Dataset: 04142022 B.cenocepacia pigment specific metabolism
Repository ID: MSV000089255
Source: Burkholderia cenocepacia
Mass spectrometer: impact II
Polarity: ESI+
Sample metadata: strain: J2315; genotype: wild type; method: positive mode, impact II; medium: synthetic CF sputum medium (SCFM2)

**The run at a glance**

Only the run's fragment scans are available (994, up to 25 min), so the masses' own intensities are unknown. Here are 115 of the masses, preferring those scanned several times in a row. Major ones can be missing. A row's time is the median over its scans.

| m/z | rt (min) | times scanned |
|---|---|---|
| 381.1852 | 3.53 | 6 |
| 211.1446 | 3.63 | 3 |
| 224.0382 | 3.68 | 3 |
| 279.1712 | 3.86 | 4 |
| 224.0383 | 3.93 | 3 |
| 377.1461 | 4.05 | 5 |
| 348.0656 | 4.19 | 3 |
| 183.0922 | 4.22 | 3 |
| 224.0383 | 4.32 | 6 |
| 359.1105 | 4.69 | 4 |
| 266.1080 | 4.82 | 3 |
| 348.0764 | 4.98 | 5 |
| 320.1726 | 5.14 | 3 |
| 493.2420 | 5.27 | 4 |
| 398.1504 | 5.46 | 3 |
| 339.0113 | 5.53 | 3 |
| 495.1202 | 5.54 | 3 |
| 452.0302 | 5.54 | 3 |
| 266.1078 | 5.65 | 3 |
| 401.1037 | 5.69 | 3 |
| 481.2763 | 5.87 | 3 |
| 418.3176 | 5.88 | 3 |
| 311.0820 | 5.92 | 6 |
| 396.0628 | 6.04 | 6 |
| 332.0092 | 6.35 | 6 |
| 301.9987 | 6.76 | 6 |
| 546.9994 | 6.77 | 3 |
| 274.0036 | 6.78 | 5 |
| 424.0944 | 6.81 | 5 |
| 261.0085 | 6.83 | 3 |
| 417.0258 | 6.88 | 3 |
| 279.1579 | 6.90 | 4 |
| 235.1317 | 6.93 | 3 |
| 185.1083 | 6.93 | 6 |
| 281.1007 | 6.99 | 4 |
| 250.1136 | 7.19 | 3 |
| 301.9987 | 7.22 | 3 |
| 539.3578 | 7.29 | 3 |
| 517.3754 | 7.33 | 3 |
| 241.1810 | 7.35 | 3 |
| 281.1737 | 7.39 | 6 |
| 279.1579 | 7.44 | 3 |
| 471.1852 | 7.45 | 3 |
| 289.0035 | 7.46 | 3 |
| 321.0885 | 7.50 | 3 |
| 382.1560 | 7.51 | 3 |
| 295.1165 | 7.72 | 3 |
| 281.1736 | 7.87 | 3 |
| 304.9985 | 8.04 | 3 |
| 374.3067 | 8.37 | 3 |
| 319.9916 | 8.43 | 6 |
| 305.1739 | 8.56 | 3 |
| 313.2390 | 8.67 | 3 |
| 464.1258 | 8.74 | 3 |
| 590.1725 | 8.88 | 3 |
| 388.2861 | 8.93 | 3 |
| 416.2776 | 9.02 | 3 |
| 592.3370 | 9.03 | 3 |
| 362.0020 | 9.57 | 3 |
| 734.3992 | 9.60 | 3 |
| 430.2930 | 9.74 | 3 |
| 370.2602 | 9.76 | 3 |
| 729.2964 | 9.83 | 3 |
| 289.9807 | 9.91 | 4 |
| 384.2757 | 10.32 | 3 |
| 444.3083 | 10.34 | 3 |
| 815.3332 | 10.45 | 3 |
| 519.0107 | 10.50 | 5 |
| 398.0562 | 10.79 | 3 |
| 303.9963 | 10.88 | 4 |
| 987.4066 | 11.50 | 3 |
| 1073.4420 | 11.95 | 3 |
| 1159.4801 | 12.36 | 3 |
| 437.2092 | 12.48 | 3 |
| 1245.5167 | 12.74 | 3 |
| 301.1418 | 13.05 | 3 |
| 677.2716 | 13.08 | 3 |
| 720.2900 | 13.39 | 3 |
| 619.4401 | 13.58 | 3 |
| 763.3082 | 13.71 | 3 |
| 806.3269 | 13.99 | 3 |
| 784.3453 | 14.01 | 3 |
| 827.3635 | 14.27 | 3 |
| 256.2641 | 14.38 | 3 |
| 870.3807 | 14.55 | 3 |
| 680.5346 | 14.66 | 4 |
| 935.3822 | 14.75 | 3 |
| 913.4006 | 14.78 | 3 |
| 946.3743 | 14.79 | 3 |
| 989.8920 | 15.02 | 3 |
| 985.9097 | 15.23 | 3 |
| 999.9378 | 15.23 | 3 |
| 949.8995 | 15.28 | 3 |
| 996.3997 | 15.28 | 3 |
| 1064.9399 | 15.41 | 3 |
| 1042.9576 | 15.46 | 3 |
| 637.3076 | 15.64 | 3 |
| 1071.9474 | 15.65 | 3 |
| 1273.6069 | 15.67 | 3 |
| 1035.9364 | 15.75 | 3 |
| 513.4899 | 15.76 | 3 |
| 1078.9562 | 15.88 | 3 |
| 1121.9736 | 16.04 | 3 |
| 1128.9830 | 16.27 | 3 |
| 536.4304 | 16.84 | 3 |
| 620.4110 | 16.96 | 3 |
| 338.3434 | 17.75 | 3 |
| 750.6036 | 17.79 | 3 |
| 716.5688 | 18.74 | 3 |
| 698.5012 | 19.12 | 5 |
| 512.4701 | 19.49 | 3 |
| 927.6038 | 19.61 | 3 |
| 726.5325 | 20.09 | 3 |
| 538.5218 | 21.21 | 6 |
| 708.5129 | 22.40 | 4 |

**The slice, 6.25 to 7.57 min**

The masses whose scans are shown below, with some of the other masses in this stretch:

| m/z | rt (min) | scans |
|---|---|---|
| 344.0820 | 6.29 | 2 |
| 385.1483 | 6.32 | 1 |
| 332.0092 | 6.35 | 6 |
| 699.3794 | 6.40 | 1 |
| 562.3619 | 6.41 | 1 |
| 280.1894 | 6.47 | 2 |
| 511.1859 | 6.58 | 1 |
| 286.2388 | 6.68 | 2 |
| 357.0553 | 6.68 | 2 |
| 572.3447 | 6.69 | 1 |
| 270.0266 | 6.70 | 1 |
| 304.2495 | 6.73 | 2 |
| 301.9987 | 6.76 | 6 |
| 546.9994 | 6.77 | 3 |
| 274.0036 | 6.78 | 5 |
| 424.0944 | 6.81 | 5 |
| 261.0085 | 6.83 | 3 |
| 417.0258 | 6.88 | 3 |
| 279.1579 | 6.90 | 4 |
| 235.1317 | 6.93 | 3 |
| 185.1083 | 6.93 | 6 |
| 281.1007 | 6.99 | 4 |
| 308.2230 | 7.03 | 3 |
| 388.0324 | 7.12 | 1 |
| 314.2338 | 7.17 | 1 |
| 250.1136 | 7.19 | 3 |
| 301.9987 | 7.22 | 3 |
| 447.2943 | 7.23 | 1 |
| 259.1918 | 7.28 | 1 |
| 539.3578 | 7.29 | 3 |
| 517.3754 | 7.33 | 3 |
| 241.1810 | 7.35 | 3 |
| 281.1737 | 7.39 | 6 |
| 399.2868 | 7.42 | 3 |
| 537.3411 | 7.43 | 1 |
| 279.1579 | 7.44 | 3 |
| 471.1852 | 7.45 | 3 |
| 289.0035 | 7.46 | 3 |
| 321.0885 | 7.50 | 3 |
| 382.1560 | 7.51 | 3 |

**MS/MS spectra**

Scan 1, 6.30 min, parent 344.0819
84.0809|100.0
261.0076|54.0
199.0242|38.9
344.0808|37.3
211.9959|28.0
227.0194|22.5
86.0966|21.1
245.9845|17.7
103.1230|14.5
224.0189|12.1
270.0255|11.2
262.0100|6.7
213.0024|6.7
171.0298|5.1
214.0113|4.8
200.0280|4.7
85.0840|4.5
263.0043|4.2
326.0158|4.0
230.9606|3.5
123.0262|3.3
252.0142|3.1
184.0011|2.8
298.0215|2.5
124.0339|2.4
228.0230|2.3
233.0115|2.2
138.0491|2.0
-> Fragments with one fitting formula: 103.1230 C5H15N2+, 86.0966 C5H12N+, 84.0809 C5H10N+. Commonly read as 86.0966 (leucine or isoleucine immonium), 84.0809 (lysine or pipecolate immonium), though other structures fit. Formula candidates: C14H18NO7S+, score 0.13. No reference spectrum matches.

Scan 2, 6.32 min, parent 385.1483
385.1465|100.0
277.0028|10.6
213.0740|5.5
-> Ion formula C16H26NaO9+; adduct and structure open. This scan alone may not settle the call.

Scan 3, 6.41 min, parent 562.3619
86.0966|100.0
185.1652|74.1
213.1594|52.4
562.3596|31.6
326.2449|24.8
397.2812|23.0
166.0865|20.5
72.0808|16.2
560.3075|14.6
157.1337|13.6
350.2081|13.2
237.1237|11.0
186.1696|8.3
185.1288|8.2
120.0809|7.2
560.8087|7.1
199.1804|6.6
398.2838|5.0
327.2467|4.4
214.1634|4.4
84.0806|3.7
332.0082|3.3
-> C29H48N5O6+; most likely C29H47N5O6 as [M+H]+. No structure assigned. Estimated probability 0.99. Class: Polypeptides.
Annotated peaks: 72.0808 C4H10N+ | 86.0966 C5H12N+ | 120.0809 C8H10N+ | 157.1337 C8H17N2O+ | 166.0865 C9H12NO2+ | 185.1288 C9H17N2O2+ | 185.1652 C10H21N2O+ | 199.1804 C11H23N2O+ | 213.1594 C11H21N2O2+ | 237.1237 C12H17N2O3+ | 326.2449 C17H32N3O3+ | 350.2081 C18H28N3O4+ | 397.2812 C20H37N4O4+ (loss of C9H11NO2) | 562.3596 C29H48N5O6+ precursor

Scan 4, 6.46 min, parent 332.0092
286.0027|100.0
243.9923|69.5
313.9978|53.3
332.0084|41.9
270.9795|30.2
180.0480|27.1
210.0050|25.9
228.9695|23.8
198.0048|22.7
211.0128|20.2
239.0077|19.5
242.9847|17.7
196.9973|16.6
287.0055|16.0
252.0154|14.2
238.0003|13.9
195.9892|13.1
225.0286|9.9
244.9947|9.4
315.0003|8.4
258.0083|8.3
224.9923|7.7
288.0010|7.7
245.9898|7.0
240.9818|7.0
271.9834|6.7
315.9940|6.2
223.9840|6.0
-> Mass differences fit H2O to 313.9978, CH2O2 to 286.0027. Formula: undetermined. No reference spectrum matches.

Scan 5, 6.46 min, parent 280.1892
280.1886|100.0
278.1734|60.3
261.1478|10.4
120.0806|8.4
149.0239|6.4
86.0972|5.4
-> Tentative composition C14H27NNaO3+.

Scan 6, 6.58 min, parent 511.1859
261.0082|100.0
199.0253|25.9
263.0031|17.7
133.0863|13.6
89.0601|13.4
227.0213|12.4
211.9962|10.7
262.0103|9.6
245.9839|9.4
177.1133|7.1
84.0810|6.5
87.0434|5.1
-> Fragments with one fitting formula: 89.0601 C4H9O2+, 87.0434 C4H7O2+, 84.0810 C5H10N+. Formula candidates: C21H35O12S+, score 0.19. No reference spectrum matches.

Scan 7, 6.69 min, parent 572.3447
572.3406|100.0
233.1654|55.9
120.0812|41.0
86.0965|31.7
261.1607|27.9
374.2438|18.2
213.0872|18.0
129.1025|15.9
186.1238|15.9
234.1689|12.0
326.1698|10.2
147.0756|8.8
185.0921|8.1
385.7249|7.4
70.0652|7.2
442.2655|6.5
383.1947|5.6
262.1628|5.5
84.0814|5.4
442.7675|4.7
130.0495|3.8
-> Fragments with one fitting formula: 147.0756 C5H11N2O3+, 130.0495 C5H8NO3+, 120.0812 C8H10N+, 86.0965 C5H12N+, 84.0814 C5H10N+, 70.0652 C4H8N+. Commonly read as 120.0812 (phenylalanine immonium), 86.0965 (leucine or isoleucine immonium), though other structures fit. Formula: undetermined. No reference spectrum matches.

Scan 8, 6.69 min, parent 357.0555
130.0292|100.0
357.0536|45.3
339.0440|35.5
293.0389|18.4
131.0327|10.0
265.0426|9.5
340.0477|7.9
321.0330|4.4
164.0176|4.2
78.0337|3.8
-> C17H13N2O5S+; most likely C17H12N2O5S as [M+H]+. No structure assigned. Estimated probability 0.85.
Annotated peaks: 164.0176 C8H6NOS+ (loss of C9H7NO4) | 265.0426 C15H9N2OS+ (loss of C2H4O4) | 293.0389 C16H9N2O2S+ (loss of CH2O2 + H2O) | 321.0330 C17H9N2O3S+ (loss of 2 H2O) | 339.0440 C17H11N2O4S+ (loss of H2O) | 357.0536 C17H13N2O5S+ precursor

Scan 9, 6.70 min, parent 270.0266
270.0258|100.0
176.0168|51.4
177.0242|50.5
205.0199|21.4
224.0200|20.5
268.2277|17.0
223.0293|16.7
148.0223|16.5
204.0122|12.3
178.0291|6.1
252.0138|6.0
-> Ion formula C11H12NO3S2+; adduct and structure open. Estimated probability 0.97.
Annotated peaks: 148.0223 C8H6NS+ (loss of C3H6O3S) | 176.0168 C9H6NOS+ (loss of C2H6O2S) | 177.0242 C9H7NOS+• | 204.0122 C10H6NO2S+ | 205.0199 C10H7NO2S+• | 223.0293 C10H9NO3S+• | 224.0200 C10H10NOS2+ (loss of CH2O2) | 252.0138 C11H10NO2S2+ (loss of H2O) | 270.0258 C11H12NO3S2+ precursor

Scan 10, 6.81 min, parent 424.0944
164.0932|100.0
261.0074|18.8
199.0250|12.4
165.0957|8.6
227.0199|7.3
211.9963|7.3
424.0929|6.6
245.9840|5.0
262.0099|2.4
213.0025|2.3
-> Formula: undetermined. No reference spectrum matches.

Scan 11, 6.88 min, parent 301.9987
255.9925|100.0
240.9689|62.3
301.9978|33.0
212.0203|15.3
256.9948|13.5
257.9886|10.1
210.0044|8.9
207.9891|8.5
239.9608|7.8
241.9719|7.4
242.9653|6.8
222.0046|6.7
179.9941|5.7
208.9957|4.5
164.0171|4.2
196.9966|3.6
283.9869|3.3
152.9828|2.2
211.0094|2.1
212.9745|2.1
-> Reads as metal adduct ion. Estimated probability 0.57.

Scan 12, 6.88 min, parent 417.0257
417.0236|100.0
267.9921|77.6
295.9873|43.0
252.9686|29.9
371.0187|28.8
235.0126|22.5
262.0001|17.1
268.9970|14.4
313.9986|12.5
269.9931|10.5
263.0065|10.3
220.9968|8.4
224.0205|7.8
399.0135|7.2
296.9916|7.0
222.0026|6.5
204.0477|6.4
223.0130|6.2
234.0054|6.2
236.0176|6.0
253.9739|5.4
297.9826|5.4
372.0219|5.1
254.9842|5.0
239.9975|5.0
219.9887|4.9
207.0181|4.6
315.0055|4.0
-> Mass differences fit CH2O2 to 371.0187. Formula candidates: C14H13N2O11S+, score 0.19. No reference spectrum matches.

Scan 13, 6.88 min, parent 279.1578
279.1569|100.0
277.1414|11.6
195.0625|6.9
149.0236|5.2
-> C14H24NaO4+; most likely C14H24O4 as [M+Na]+. No structure assigned.

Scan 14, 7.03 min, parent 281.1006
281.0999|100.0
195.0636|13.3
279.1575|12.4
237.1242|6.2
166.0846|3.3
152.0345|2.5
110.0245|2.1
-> C12H18NaO6+; most likely C12H18O6 as [M+Na]+. No structure assigned.

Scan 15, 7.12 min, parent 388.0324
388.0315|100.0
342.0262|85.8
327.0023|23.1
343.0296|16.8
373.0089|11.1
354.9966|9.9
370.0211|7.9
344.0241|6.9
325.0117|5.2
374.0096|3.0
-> Reads as metal adduct ion. Estimated probability 0.52.

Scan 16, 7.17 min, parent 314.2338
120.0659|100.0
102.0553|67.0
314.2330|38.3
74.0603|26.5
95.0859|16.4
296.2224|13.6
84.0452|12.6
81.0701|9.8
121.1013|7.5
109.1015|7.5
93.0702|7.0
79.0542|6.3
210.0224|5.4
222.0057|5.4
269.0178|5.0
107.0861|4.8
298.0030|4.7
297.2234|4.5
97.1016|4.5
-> Ion formula C17H32NO4+; adduct and structure open. Estimated probability 1.00. Class: Carboxylic acids and derivatives.
Annotated peaks: 74.0603 C3H8NO+ | 79.0542 C6H7+ | 81.0701 C6H9+ | 84.0452 C4H6NO+ | 93.0702 C7H9+ | 95.0859 C7H11+ | 97.1016 C7H13+ | 102.0553 C4H8NO2+ | 107.0861 C8H11+ | 109.1015 C8H13+ | 120.0659 C4H10NO3+ (loss of C13H22O) | 121.1013 C9H13+ (loss of C8H19NO4) | 296.2224 C17H30NO3+ (loss of H2O) | 314.2330 C17H32NO4+ precursor

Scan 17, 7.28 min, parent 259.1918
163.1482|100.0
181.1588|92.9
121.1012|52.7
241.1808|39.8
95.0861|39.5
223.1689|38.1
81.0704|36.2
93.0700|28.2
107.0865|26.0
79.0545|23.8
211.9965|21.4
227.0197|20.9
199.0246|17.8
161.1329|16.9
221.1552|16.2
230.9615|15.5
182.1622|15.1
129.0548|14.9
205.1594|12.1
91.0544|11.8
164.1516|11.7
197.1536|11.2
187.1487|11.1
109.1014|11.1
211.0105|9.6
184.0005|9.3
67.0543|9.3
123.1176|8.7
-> Ion formula C14H27O4+; adduct and structure open. Estimated probability 1.00.
Annotated peaks: 67.0543 C5H7+ (loss of C9H20O4) | 79.0545 C6H7+ | 81.0704 C6H9+ (loss of C8H18O4) | 91.0544 C7H7+ | 93.0700 C7H9+ | 95.0861 C7H11+ (loss of C7H16O4) | 107.0865 C8H11+ | 109.1014 C8H13+ (loss of C6H14O4) | 121.1012 C9H13+ | 123.1176 C9H15+ (loss of C5H12O4) | 129.0548 C6H9O3+ (loss of C8H18O) | 161.1329 C12H17+ | 163.1482 C12H19+ | 181.1588 C12H21O+ (loss of C2H6O3) | 187.1487 C14H19+ | 197.1536 C12H21O2+ (loss of C2H6O2) | 205.1594 C14H21O+ (loss of 3 H2O) | 223.1689 C14H23O2+ (loss of 2 H2O) | 241.1808 C14H25O3+ (loss of H2O)

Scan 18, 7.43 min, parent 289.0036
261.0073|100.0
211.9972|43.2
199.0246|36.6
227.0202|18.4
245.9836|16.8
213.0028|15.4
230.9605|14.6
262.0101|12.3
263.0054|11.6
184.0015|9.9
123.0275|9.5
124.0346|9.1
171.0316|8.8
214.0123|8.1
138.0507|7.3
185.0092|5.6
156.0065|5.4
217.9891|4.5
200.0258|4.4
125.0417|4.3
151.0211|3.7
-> C11H13O3S3+; most likely C11H12O3S3 as [M+H]+. No structure assigned. Estimated probability 0.84.
Annotated peaks: 123.0275 C7H7S+ (loss of C4H6O3S2) | 125.0417 C7H9S+ (loss of C4H4O3S2) | 185.0092 C8H9OS2+ (loss of C3H4O2S) | 199.0246 C9H11OS2+ (loss of C2H2O2S) | 211.9972 C9H8O2S2+• | 227.0202 C10H11O2S2+ (loss of CH2OS) | 230.9605 C8H7O2S3+ (loss of C3H6O) | 245.9836 C9H10O2S3+• | 261.0073 C10H13O2S3+ (loss of CO)
Ranked candidates for C11H14O4S3 [M+H-H2O]+: CSc1c(O)c(SC)c(SC)c(O)c1CC(=O)O, p=11% | other, p=89%

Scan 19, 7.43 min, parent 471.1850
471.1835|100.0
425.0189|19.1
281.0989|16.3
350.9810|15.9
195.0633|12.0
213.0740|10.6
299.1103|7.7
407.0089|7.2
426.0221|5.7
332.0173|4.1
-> Ion formula C20H32NaO11+; adduct and structure open. This scan alone may not settle the call.

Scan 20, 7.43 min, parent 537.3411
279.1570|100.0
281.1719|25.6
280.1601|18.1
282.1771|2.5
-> Formula: undetermined. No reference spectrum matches.

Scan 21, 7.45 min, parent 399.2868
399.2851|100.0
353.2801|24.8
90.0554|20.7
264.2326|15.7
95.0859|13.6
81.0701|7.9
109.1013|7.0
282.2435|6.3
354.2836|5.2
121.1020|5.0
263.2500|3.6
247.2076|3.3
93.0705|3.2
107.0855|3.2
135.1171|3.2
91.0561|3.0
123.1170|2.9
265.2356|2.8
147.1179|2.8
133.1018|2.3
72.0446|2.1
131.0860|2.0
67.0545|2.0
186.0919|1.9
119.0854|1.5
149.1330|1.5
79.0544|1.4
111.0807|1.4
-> C21H39N2O5+; most likely C21H38N2O5 as [M+H]+. No structure assigned. Estimated probability 0.75. Class: Carboxylic acids and derivatives.
Annotated peaks: 67.0545 C5H7+ | 72.0446 C3H6NO+ | 79.0544 C6H7+ | 81.0701 C6H9+ | 90.0554 C3H8NO2+ | 93.0705 C7H9+ | 95.0859 C7H11+ | 107.0855 C8H11+ | 109.1013 C8H13+ | 111.0807 C7H11O+ | 119.0854 C9H11+ | 121.1020 C9H13+ | 123.1170 C9H15+ | 131.0860 C10H11+ | 133.1018 C10H13+ | 135.1171 C10H15+ | 147.1179 C11H15+ | 149.1330 C11H17+ | 186.0919 C12H12NO+ | 247.2076 C17H27O+ (loss of C4H12N2O4) | 263.2500 C17H31N2+ (loss of C4H8O5) | 264.2326 C17H30NO+ (loss of C4H9NO4) | 282.2435 C17H32NO2+ (loss of C4H7NO3) | 353.2801 C20H37N2O3+ (loss of CH2O2) | 399.2851 C21H39N2O5+ precursor

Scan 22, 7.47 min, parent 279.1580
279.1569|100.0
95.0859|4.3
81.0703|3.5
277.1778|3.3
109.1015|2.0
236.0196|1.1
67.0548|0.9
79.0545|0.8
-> C14H24NaO4+; most likely C14H24O4 as [M+Na]+. No structure assigned. Estimated probability 0.82.
Annotated peaks: 67.0548 C5H7+ | 79.0545 C6H7+ | 81.0703 C6H9+ (loss of C8H15NaO4) | 95.0859 C7H11+ (loss of C7H13NaO4) | 109.1015 C8H13+ (loss of C6H11NaO4) | 279.1569 C14H24NaO4+ precursor

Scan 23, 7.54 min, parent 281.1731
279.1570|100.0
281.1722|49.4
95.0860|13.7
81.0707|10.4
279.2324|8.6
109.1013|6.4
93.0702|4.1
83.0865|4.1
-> C14H26NaO4+; most likely C14H26O4 as [M+Na]+. No structure assigned.

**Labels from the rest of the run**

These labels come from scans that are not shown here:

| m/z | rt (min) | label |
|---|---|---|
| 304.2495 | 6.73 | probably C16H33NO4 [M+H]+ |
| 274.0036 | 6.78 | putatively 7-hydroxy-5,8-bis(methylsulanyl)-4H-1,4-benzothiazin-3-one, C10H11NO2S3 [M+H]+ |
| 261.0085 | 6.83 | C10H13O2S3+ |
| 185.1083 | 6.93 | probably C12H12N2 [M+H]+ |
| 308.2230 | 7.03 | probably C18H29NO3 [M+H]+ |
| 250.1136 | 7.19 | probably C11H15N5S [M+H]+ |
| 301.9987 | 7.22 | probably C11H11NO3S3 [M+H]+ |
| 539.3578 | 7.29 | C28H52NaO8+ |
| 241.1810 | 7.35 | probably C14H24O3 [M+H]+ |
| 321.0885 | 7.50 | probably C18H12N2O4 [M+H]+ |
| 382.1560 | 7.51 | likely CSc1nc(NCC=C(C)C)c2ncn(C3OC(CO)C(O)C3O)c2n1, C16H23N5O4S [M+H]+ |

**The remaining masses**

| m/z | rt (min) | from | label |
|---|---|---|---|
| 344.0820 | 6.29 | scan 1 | unknown |
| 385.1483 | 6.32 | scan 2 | probably C16H26NaO9+ |
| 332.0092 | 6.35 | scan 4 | unknown |
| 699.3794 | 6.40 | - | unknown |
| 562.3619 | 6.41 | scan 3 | probably C29H47N5O6 [M+H]+ |
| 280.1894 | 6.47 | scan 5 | tentatively C14H27NNaO3+ |
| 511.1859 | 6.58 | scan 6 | unknown |
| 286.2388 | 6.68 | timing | probably [M+H-H2O]+ of the molecule that gives 304.2495 (C16H33NO4) |
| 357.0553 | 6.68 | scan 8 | probably C17H12N2O5S [M+H]+ |
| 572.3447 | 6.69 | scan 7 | unknown |
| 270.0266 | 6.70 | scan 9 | C11H12NO3S2+ |
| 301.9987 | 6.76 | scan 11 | probably a metal adduct ion |
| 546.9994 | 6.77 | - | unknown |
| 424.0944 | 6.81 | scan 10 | unknown |
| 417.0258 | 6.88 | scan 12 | unknown |
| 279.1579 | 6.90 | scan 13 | probably C14H24O4 [M+Na]+ |
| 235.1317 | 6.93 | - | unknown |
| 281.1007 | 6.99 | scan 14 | probably C12H18O6 [M+Na]+ |
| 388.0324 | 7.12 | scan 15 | probably a metal adduct ion |
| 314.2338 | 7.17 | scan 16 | C17H32NO4+ |
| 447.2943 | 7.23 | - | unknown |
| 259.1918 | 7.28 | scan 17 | C14H27O4+ |
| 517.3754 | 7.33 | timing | probably [2M+H]+ of the molecule that gives 281.1737 (C14H26O4) |
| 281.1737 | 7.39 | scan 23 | probably C14H26O4 [M+Na]+ |
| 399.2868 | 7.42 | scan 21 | probably C21H38N2O5 [M+H]+ |
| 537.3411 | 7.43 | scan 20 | unknown |
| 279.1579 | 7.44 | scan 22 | probably C14H24O4 [M+Na]+ |
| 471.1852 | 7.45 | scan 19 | probably C20H32NaO11+ |
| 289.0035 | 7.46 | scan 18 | probably C11H12O3S3 [M+H]+ |

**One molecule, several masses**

- At 6.73 min, 2 masses probably come from one molecule, C16H33NO4: 304.2495 [M+H]+ and 286.2388 [M+H-H2O]+.
- At 7.39 min, 2 masses probably come from one molecule, C14H26O4: 281.1737 [M+Na]+ and 517.3754 [2M+H]+.